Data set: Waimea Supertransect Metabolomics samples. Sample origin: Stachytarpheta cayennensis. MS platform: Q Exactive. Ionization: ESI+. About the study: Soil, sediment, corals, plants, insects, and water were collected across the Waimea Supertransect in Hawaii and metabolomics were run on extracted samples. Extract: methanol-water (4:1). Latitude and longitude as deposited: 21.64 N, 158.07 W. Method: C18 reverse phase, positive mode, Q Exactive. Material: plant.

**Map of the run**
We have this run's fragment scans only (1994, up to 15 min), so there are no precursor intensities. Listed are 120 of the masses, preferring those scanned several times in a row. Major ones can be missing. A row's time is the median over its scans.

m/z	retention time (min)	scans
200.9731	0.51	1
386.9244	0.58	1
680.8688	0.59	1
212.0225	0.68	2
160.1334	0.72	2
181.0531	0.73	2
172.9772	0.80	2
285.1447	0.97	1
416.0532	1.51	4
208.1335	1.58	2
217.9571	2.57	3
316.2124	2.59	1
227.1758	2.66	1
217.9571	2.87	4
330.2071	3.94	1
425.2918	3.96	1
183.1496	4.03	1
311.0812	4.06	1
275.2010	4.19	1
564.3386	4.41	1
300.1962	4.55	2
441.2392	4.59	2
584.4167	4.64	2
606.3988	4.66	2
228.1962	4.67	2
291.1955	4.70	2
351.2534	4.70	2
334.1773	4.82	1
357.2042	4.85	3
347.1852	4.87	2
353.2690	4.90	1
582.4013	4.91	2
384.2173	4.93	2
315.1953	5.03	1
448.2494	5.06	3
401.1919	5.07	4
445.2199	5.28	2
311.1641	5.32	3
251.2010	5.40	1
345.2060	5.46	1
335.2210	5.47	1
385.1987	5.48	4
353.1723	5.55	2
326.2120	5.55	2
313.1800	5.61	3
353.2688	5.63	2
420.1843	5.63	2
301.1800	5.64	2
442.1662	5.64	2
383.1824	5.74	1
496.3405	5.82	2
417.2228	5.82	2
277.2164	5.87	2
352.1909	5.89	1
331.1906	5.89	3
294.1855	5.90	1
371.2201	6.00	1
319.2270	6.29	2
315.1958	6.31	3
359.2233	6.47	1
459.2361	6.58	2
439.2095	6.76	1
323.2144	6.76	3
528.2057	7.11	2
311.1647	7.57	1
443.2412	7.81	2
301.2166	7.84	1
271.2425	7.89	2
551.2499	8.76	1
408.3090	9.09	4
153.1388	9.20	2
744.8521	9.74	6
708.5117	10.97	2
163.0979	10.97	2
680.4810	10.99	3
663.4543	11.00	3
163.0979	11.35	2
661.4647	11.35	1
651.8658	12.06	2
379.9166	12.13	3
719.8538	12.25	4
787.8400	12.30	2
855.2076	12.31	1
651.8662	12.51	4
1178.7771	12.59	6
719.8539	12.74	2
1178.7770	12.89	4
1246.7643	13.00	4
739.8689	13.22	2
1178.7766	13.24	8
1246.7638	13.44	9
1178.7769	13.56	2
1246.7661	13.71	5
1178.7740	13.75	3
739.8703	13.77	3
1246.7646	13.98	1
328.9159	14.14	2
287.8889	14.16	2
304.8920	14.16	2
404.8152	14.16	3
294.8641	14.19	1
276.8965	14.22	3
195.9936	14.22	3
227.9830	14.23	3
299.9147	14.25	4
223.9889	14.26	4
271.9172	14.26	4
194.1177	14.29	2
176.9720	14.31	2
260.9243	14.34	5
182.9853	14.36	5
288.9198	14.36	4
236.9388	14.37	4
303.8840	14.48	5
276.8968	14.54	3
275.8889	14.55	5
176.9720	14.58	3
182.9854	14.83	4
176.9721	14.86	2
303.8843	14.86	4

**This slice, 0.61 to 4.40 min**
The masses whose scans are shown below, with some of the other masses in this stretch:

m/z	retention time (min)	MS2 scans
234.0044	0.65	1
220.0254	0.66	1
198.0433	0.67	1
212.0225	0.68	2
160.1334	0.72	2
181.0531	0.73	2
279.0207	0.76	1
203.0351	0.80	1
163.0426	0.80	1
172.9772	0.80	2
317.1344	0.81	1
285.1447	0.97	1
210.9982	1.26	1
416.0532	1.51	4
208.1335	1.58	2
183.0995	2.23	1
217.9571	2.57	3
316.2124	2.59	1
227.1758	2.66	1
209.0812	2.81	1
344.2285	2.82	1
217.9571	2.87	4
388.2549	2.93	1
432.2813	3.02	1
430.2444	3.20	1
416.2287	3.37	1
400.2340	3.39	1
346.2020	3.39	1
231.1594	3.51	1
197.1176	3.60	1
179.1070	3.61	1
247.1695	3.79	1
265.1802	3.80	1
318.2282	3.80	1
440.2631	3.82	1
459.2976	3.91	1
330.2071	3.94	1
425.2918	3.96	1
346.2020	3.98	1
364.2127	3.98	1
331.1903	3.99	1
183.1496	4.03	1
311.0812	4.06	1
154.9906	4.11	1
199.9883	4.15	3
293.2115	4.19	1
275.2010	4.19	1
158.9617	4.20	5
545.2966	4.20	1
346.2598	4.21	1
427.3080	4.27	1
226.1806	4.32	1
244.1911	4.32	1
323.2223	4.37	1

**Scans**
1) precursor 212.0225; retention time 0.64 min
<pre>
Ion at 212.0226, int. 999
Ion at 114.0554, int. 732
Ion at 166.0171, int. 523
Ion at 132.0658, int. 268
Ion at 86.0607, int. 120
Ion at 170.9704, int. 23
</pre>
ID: Ion C5H10NO6S+, likely [M+H]+ of C5H9NO6S; structure open. Class: Carboxylic acids and derivatives.
Assigned peaks:
212.0226 C5H10NO6S+ precursor
166.0171 C4H8NO4S+ loss of CH2O2
132.0658 C5H10NO3+ loss of SO3
114.0554 C5H8NO2+ loss of H2O4S
86.0607 C4H8NO+ loss of CH2O5S

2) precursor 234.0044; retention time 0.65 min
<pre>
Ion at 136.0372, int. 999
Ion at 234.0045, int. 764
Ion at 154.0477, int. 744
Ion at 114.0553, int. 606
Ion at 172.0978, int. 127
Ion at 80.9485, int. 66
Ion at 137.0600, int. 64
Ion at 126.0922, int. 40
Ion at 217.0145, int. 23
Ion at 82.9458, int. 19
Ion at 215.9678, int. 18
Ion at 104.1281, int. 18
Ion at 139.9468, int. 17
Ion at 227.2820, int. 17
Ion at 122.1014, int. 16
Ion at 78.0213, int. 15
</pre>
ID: Comes out with scan 1, and the two masses fit one molecule, C5H9NO6S, as [M+H]+ there and [M+Na]+ here. That would make the ion C5H9NNaO6S+.
Assigned peaks:
234.0045 C5H9NNaO6S+ precursor
154.0477 C5H9NNaO3+ loss of SO3
136.0372 C5H7NNaO2+ loss of H2O4S
114.0553 C5H8NO2+ loss of HNaO4S

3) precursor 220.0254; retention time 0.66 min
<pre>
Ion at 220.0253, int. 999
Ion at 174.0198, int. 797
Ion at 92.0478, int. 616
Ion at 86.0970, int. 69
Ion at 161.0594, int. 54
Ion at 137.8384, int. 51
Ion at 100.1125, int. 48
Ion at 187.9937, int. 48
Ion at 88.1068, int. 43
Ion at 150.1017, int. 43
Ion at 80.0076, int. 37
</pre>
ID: Ion formula probably C5H11NNaO5S+.
Assigned peaks:
220.0253 C5H11NNaO5S+ precursor
174.0198 C4H9NNaO3S+ loss of CH2O2
92.0478 C4H7NNa+ loss of CH4O5S
Ranked candidates for C5H11NO5S [M+Na]+:
Tauropine, CC(NCCS(=O)(=O)O)C(=O)O, p=43%
something else, p=57%

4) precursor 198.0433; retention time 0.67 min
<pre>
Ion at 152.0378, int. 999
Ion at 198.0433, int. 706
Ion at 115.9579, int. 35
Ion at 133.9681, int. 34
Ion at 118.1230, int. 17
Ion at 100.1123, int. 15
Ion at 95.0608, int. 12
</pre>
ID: Ion C5H12NO5S+, likely [M+H]+ of C5H11NO5S; structure open.
Assigned peaks:
198.0433 C5H12NO5S+ precursor
152.0378 C4H10NO3S+ loss of CH2O2
Ranked candidates for C5H11NO5S [M+H]+:
Tauropine, CC(NCCS(=O)(=O)O)C(=O)O, p=20%
something else, p=80%

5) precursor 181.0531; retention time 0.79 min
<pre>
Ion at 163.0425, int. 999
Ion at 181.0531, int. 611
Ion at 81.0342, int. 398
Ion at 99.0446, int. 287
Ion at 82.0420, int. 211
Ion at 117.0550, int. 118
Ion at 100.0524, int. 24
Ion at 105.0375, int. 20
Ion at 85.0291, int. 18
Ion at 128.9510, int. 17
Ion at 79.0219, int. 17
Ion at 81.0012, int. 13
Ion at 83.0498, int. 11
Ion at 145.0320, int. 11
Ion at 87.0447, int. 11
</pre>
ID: Ion formula probably C6H13O4S+. This ion alone may not settle the call.
Assigned peaks:
181.0531 C6H13O4S+ precursor
163.0425 C6H11O3S+ loss of H2O
117.0550 C5H9O3+ loss of CH4OS
99.0446 C5H7O2+
81.0342 C5H5O+

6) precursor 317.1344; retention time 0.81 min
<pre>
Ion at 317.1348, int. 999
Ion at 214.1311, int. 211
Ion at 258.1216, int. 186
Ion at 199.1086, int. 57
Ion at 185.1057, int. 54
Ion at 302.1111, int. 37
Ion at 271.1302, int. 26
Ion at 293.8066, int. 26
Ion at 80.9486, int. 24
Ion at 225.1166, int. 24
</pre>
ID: Ion C13H21N2O7+, likely [M+H]+ of C13H20N2O7; structure open.
Assigned peaks:
317.1348 C13H21N2O7+ precursor
302.1111 C12H18N2O7+•
271.1302 C12H19N2O5+ loss of CH2O2
258.1216 C11H18N2O5+•
199.1086 C9H15N2O3+ loss of C4H6O4
Ranked candidates for C13H20N2O7 [M+H]+:
COC1=C(NC(C)C(=O)O)CC(O)(CO)CC1=NCC(=O)O (in silico), p=11%
COC1=C(NC(CO)C(=O)O)CC(CO)CC1=NCC(=O)O, p=7%
COC1=C(N(C)CC(=O)O)CC(O)(CO)CC1=NCC(=O)O (in silico), p=4%
something else, p=78%

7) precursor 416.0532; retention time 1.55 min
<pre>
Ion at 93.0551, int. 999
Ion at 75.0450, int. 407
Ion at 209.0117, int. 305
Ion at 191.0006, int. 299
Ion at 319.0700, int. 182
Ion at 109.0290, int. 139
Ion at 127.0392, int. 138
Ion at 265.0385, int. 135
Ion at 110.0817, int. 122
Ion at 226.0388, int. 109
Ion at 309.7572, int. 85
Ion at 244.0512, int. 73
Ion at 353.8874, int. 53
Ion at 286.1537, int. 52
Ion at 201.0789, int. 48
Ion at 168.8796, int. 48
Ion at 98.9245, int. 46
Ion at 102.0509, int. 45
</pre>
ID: By mass alone: 127.0392 C6H7O3+, 109.0290 C6H5O2+, 93.0551 C3H9O3+.

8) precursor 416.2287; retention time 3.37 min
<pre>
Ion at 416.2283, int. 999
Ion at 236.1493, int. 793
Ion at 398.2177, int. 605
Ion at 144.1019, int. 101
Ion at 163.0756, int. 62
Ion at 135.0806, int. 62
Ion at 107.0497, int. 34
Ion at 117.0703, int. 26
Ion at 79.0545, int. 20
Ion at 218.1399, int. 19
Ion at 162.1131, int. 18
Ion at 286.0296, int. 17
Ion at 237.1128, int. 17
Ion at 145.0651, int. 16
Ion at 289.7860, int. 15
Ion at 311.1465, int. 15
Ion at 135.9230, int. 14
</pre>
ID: Ion C20H34NO8+; neutral C20H33NO8, RDBE 5; structure open.
Assigned peaks:
416.2283 C20H34NO8+ precursor
398.2177 C20H32NO7+ loss of H2O
236.1493 C10H22NO5+ loss of C10H12O3
163.0756 C10H11O2+
144.1019 C7H14NO2+
135.0806 C9H11O+
107.0497 C7H7O+

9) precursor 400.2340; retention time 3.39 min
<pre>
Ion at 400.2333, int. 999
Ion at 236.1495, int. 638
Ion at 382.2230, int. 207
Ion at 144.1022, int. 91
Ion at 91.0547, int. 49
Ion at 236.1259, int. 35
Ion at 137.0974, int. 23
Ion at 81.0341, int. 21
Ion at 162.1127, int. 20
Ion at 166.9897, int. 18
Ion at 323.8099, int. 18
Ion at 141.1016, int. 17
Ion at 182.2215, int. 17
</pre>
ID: Formula C20H33NO7 ([M+H]+), rings plus double bonds: 5. No structure assigned.
Assigned peaks:
400.2333 C20H34NO7+ precursor
382.2230 C20H32NO6+ loss of H2O
236.1495 C10H22NO5+ loss of C10H12O2
144.1022 C7H14NO2+
91.0547 C7H7+

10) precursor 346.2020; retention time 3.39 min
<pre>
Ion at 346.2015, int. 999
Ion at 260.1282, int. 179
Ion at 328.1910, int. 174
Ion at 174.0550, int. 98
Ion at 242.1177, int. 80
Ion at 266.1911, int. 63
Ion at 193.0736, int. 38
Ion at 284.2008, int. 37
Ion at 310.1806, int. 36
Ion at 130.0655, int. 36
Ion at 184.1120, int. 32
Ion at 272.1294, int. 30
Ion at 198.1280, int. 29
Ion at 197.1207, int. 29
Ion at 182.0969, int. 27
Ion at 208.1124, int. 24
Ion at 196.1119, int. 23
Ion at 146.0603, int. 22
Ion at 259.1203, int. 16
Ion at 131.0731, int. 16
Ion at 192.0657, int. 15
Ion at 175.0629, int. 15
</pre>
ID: Ion formula C20H28NO4+; adduct and structure open.
Assigned peaks:
346.2015 C20H28NO4+ precursor
328.1910 C20H26NO3+ loss of H2O
310.1806 C20H24NO2+ loss of 2 H2O
272.1294 C16H18NO3+ loss of C4H10O
266.1911 C19H24N+ loss of CH4O4
260.1282 C15H18NO3+ loss of C5H10O
242.1177 C15H16NO2+ loss of C5H12O2
198.1280 C14H16N+ loss of C6H12O4
197.1207 C14H15N+•
196.1119 C14H14N+ loss of C6H14O4
193.0736 C10H11NO3+•
192.0657 C10H10NO3+ loss of C10H18O
184.1120 C13H14N+ loss of C7H14O4
182.0969 C13H12N+ loss of C7H16O4
174.0550 C10H8NO2+ loss of C10H20O2
146.0603 C9H8NO+
130.0655 C9H8N+

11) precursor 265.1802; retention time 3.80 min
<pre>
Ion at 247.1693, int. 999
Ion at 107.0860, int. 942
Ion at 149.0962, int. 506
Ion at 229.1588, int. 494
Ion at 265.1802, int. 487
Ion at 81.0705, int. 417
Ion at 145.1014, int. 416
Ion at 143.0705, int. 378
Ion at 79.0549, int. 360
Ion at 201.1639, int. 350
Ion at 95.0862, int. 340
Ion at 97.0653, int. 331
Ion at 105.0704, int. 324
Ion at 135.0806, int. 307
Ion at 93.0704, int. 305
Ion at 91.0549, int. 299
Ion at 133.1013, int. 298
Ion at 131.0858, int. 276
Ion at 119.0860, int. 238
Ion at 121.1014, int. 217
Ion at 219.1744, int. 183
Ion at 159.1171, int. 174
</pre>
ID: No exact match. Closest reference: FA 18:2;O3 ([M+H-2H2O]+ 293.2111), shifted by -28.0313 (-C2H4). (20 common, 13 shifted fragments) That gives C16H25O3+. The formula is firmer than the structure.
Assigned peaks:
265.1802 C16H25O3+ precursor
247.1693 C16H23O2+ loss of H2O
229.1588 C16H21O+ loss of 2 H2O
219.1744 C15H23O+ loss of CH2O2
201.1639 C15H21+ loss of CH2O2 + H2O
159.1171 C12H15+ loss of C4H10O3
149.0962 C10H13O+ loss of C6H12O2
145.1014 C11H13+ loss of C5H12O3
135.0806 C9H11O+ loss of C7H14O2
133.1013 C10H13+ loss of C6H12O3
131.0858 C10H11+ loss of C6H14O3
121.1014 C9H13+ loss of C7H12O3
119.0860 C9H11+ loss of C7H14O3
107.0860 C8H11+ loss of C8H14O3
105.0704 C8H9+ loss of C8H16O3
97.0653 C6H9O+ loss of C10H16O2
95.0862 C7H11+ loss of C9H14O3
93.0704 C7H9+ loss of C9H16O3
91.0549 C7H7+ loss of C9H18O3
81.0705 C6H9+ loss of C10H16O3
79.0549 C6H7+ loss of C10H18O3

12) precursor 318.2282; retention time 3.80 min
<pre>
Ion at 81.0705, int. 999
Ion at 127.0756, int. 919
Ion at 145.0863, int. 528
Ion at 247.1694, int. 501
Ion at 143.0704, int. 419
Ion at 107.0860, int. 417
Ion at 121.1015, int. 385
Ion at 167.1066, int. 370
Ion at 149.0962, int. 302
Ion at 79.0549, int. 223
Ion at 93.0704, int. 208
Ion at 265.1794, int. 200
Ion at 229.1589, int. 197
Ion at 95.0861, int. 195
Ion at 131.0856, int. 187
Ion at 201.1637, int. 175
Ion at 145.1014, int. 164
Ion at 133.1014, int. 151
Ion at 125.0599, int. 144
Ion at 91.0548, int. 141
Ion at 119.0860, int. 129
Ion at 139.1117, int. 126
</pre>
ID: Ion C16H32NO5+, likely [M+NH4]+ of C16H28O5; structure open.
Assigned peaks:
247.1694 C16H23O2+
229.1589 C16H21O+
201.1637 C15H21+
167.1066 C10H15O2+
149.0962 C10H13O+
145.1014 C11H13+
145.0863 C7H13O3+ loss of C9H19NO2
143.0704 C7H11O3+ loss of C9H21NO2
139.1117 C9H15O+ loss of C7H17NO4
133.1014 C10H13+
131.0856 C10H11+
127.0756 C7H11O2+ loss of C9H21NO3
125.0599 C7H9O2+
121.1015 C9H13+
119.0860 C9H11+
107.0860 C8H11+
95.0861 C7H11+
93.0704 C7H9+
91.0548 C7H7+
81.0705 C6H9+
79.0549 C6H7+

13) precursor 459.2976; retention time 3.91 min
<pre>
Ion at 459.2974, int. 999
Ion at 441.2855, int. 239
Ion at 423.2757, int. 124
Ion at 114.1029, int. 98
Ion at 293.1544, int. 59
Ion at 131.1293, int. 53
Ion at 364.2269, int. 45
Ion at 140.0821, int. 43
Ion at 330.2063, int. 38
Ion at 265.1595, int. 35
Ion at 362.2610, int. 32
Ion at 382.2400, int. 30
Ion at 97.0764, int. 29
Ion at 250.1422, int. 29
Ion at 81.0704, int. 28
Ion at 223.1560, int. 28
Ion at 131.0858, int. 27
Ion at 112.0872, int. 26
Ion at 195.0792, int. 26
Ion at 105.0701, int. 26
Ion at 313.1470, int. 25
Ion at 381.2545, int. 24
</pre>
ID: Ion formula probably C25H39N4O4+.
Assigned peaks:
459.2974 C25H39N4O4+ precursor
423.2757 C25H35N4O2+ loss of 2 H2O
382.2400 C24H32NO3+ loss of CH7N3O
381.2545 C24H33N2O2+ loss of CH6N2O2
364.2269 C22H28N4O+•
362.2610 C24H32N3+
330.2063 C18H26N4O2+•
265.1595 C19H21O+ loss of C6H18N4O3
223.1560 C11H19N4O+
195.0792 C12H9N3+•
140.0821 C6H10N3O+
131.1293 C5H15N4+
131.0858 C10H11+
114.1029 C5H12N3+
112.0872 C5H10N3+
105.0701 C8H9+
97.0764 C5H9N2+
81.0704 C6H9+

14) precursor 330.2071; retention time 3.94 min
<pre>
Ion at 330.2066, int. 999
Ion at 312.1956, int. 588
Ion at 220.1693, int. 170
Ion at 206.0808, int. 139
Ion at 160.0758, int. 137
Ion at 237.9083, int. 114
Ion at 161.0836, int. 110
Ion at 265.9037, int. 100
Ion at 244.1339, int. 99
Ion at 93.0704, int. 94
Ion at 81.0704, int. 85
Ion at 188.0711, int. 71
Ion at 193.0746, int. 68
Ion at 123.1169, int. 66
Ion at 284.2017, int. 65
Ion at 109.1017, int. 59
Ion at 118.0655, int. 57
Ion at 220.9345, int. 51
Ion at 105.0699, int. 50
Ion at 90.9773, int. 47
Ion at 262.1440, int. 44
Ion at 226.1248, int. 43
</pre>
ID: Ion C20H28NO3+, likely [M+H]+ of C20H27NO3; structure open.

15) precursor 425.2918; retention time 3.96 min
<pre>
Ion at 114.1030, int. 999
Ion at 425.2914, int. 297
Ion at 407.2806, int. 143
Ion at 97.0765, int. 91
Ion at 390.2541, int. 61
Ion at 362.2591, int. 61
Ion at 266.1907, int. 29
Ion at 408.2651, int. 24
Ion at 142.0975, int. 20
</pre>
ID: Ion formula probably C25H37N4O2+.
Assigned peaks:
425.2914 C25H37N4O2+ precursor
407.2806 C25H35N4O+ loss of H2O
390.2541 C25H32N3O+ loss of H2O + NH3
114.1030 C5H12N3+
97.0765 C5H9N2+

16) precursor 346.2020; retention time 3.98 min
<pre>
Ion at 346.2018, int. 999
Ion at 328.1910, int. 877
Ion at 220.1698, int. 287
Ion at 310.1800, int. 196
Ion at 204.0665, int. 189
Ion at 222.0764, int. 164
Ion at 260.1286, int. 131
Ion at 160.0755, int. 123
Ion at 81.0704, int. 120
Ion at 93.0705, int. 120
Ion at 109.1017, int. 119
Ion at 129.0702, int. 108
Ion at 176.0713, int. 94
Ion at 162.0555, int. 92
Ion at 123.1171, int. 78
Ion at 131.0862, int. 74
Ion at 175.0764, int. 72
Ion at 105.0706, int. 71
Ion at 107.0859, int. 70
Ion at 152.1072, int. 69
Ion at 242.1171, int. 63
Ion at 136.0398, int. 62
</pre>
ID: Ion formula C20H28NO4+; adduct and structure open.
Assigned peaks:
346.2018 C20H28NO4+ precursor
328.1910 C20H26NO3+ loss of H2O
260.1286 C15H18NO3+ loss of C5H10O
222.0764 C11H12NO4+ loss of C9H16
220.1698 C14H22NO+ loss of C6H6O3
204.0665 C11H10NO3+ loss of C9H18O
176.0713 C10H10NO2+ loss of C10H18O2
175.0764 C11H11O2+ loss of C9H17NO2
162.0555 C9H8NO2+ loss of C11H20O2
160.0755 C10H10NO+ loss of C10H18O3
152.1072 C9H14NO+ loss of C11H14O3
136.0398 C7H6NO2+
131.0862 C10H11+
129.0702 C10H9+
123.1171 C9H15+
109.1017 C8H13+
107.0859 C8H11+
105.0706 C8H9+
93.0705 C7H9+
81.0704 C6H9+

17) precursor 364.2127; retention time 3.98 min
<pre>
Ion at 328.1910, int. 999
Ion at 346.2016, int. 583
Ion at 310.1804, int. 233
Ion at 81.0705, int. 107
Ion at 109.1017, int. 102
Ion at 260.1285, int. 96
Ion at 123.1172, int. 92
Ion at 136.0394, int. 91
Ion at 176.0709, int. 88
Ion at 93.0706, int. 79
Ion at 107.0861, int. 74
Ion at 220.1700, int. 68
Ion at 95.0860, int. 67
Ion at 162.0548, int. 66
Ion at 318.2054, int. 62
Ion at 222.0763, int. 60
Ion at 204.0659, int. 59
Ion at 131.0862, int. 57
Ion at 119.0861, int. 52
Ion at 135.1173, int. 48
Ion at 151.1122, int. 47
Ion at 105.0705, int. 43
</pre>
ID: Ion formula C20H30NO5+; adduct and structure open.
Assigned peaks:
346.2016 C20H28NO4+ loss of H2O
328.1910 C20H26NO3+ loss of 2 H2O
310.1804 C20H24NO2+ loss of 3 H2O
260.1285 C15H18NO3+ loss of C5H12O2
222.0763 C11H12NO4+ loss of C9H18O
220.1700 C14H22NO+ loss of C6H8O4
204.0659 C11H10NO3+ loss of C9H20O2
176.0709 C10H10NO2+ loss of C10H20O3
162.0548 C9H8NO2+
151.1122 C10H15O+
136.0394 C7H6NO2+
135.1173 C10H15+
131.0862 C10H11+
123.1172 C9H15+
119.0861 C9H11+
109.1017 C8H13+
107.0861 C8H11+
105.0705 C8H9+
95.0860 C7H11+
93.0706 C7H9+
81.0705 C6H9+

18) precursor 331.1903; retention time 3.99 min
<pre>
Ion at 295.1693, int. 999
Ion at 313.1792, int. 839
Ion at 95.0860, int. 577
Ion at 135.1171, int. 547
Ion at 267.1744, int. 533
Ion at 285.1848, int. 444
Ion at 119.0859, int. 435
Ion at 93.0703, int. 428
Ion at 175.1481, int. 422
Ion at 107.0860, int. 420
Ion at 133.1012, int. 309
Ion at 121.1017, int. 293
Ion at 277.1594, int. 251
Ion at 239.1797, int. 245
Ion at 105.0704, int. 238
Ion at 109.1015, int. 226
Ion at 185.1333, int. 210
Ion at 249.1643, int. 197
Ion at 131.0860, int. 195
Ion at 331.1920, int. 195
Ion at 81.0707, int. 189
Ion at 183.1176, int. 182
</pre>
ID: Ion formula C20H27O4+; adduct and structure open.
Assigned peaks:
331.1920 C20H27O4+ precursor
277.1594 C20H21O+ loss of 3 H2O
267.1744 C19H23O+ loss of CH2O2 + H2O
249.1643 C19H21+
239.1797 C18H23+ loss of C2H4O4
185.1333 C14H17+ loss of C6H10O4
183.1176 C14H15+ loss of C6H12O4
175.1481 C13H19+ loss of C7H8O4
135.1171 C10H15+ loss of C10H12O4
133.1012 C10H13+ loss of C10H14O4
131.0860 C10H11+
121.1017 C9H13+
119.0859 C9H11+
109.1015 C8H13+
107.0860 C8H11+
105.0704 C8H9+
95.0860 C7H11+
93.0703 C7H9+
81.0707 C6H9+

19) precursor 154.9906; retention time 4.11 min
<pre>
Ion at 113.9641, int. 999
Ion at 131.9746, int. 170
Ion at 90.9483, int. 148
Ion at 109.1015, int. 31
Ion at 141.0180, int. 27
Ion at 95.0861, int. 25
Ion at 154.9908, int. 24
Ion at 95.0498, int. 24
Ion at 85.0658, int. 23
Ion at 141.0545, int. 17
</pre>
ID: Probably not a sample metabolite as such: iron adduct ion, FeC4H7N2O+.

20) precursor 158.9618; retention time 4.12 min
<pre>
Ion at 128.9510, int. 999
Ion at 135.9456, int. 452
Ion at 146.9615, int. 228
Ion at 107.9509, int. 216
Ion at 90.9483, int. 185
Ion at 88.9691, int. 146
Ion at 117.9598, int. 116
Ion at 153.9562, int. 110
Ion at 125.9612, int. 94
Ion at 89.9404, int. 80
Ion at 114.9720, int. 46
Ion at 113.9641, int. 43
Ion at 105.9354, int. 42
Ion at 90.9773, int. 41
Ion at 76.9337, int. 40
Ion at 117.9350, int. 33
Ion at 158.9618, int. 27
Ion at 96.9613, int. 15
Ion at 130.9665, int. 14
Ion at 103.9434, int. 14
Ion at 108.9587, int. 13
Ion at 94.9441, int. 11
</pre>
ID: Reads as salt cluster ion.

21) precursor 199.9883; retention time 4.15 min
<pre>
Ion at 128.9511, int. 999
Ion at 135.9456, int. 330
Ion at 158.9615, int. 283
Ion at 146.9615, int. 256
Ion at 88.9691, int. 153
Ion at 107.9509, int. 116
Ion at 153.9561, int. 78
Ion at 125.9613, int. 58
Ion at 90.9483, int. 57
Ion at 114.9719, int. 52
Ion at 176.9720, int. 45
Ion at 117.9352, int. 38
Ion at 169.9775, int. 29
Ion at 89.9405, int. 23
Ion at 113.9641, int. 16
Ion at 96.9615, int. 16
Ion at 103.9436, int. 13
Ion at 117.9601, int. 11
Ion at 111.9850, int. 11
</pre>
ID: Reads as inorganic or metal-containing ion.

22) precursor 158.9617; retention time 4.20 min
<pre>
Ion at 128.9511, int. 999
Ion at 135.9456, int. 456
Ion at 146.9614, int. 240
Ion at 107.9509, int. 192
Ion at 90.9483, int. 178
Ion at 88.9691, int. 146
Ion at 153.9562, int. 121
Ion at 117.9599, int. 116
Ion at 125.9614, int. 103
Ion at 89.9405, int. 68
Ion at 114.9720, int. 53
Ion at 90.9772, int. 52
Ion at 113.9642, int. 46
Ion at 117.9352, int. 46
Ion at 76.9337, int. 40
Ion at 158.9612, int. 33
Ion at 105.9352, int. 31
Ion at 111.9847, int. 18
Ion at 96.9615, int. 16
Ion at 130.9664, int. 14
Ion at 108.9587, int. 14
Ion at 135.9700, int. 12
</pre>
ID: Reads as salt cluster ion.

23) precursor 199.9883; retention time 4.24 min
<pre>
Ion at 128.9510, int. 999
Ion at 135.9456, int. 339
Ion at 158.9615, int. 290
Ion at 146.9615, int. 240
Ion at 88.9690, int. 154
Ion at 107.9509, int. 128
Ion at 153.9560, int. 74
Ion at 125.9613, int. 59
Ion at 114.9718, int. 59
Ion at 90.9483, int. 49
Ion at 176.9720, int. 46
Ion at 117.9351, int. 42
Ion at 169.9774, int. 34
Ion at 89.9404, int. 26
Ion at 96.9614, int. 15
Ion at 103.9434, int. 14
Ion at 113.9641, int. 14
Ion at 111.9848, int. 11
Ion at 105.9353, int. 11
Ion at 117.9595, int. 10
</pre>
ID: Reads as inorganic or metal-containing ion.

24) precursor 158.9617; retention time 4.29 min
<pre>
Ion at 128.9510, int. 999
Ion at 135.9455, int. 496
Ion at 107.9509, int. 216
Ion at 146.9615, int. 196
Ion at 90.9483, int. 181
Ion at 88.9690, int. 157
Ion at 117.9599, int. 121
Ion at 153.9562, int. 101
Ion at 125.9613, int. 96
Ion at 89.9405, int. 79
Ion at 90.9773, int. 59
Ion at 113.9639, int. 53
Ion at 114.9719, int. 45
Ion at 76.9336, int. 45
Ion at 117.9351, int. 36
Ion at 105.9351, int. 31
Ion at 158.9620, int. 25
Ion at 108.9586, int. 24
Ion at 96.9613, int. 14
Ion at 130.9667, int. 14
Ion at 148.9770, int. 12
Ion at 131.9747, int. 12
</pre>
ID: Reads as salt cluster ion.

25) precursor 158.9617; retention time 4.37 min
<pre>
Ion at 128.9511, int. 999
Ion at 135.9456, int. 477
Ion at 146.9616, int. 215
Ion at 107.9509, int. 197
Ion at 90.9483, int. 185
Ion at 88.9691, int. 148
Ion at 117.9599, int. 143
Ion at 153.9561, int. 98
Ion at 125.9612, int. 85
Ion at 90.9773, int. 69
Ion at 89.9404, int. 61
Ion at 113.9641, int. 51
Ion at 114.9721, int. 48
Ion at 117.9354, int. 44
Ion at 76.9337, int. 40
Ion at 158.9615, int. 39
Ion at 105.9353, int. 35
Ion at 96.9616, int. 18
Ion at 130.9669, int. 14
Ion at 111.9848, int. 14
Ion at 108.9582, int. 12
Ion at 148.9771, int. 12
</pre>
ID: Reads as salt cluster ion.

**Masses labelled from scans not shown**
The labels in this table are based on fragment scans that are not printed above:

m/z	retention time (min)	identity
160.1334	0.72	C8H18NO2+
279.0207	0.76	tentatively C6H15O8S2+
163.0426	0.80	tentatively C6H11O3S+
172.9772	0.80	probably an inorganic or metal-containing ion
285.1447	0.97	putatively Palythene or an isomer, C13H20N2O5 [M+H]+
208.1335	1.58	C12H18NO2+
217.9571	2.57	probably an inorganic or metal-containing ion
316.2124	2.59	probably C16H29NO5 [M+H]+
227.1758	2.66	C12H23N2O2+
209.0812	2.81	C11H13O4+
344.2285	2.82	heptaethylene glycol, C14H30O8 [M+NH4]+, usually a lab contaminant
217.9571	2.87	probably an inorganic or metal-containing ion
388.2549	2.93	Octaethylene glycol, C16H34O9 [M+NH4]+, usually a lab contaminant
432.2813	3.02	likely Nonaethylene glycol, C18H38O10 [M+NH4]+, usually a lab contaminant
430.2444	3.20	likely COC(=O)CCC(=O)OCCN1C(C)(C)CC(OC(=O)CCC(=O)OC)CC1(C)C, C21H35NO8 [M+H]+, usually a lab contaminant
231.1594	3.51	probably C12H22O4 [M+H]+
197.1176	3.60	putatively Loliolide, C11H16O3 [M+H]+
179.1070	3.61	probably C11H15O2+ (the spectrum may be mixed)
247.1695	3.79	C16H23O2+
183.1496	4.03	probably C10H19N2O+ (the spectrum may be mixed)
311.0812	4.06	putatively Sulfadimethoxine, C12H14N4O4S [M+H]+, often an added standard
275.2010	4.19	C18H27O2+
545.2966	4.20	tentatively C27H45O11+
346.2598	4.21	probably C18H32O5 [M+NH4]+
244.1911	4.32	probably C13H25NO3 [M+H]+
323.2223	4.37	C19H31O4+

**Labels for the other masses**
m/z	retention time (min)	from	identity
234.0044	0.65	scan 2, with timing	probably [M+Na]+ of the molecule that gives 212.0225 (C5H9NO6S)
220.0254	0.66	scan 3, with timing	probably [M+Na]+ of the molecule that gives 198.0433 (C5H11NO5S)
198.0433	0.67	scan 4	probably C5H11NO5S [M+H]+
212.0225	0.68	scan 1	probably C5H9NO6S [M+H]+
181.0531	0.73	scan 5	tentatively C6H13O4S+
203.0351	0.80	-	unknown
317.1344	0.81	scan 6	probably C13H20N2O7 [M+H]+
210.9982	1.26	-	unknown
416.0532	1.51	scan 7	unknown
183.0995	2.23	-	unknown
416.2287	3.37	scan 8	C20H34NO8+
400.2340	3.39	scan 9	probably C20H33NO7 [M+H]+
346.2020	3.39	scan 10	C20H28NO4+
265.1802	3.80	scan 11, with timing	probably [M+H-2H2O]+ of the molecule that gives 318.2282 (C16H28O5)
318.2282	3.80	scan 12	probably C16H28O5 [M+NH4]+
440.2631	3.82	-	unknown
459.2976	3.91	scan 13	tentatively C25H39N4O4+
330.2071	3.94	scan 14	probably C20H27NO3 [M+H]+
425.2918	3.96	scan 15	tentatively C25H37N4O2+
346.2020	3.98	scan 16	C20H28NO4+
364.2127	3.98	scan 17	C20H30NO5+
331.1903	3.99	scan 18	C20H27O4+
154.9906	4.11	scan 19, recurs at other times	probably an iron adduct ion (perhaps background, or a peak's tail)
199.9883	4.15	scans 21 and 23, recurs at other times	probably an inorganic or metal-containing ion (perhaps background, or a peak's tail)
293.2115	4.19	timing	probably [M+H-2H2O]+ of the molecule that gives 346.2598 (C18H32O5)
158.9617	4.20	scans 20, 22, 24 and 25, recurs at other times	probably a salt cluster ion (perhaps background, or a peak's tail)
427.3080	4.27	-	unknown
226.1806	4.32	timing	probably [M+H-H2O]+ of the molecule that gives 244.1911 (C13H25NO3)

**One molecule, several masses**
- At 0.67 min, 2 masses probably come from one molecule, C5H11NO5S: 198.0433 [M+H]+ and 220.0254 [M+Na]+.
- At 0.68 min, 2 masses probably come from one molecule, C5H9NO6S: 212.0225 [M+H]+ and 234.0044 [M+Na]+.
- At 3.80 min, 2 masses probably come from one molecule, C16H28O5: 318.2282 [M+NH4]+ and 265.1802 [M+H-2H2O]+.
- At 4.21 min, 2 masses probably come from one molecule, C18H32O5: 346.2598 [M+NH4]+ and 293.2115 [M+H-2H2O]+.
- At 4.32 min, 2 masses probably come from one molecule, C13H25NO3: 244.1911 [M+H]+ and 226.1806 [M+H-H2O]+.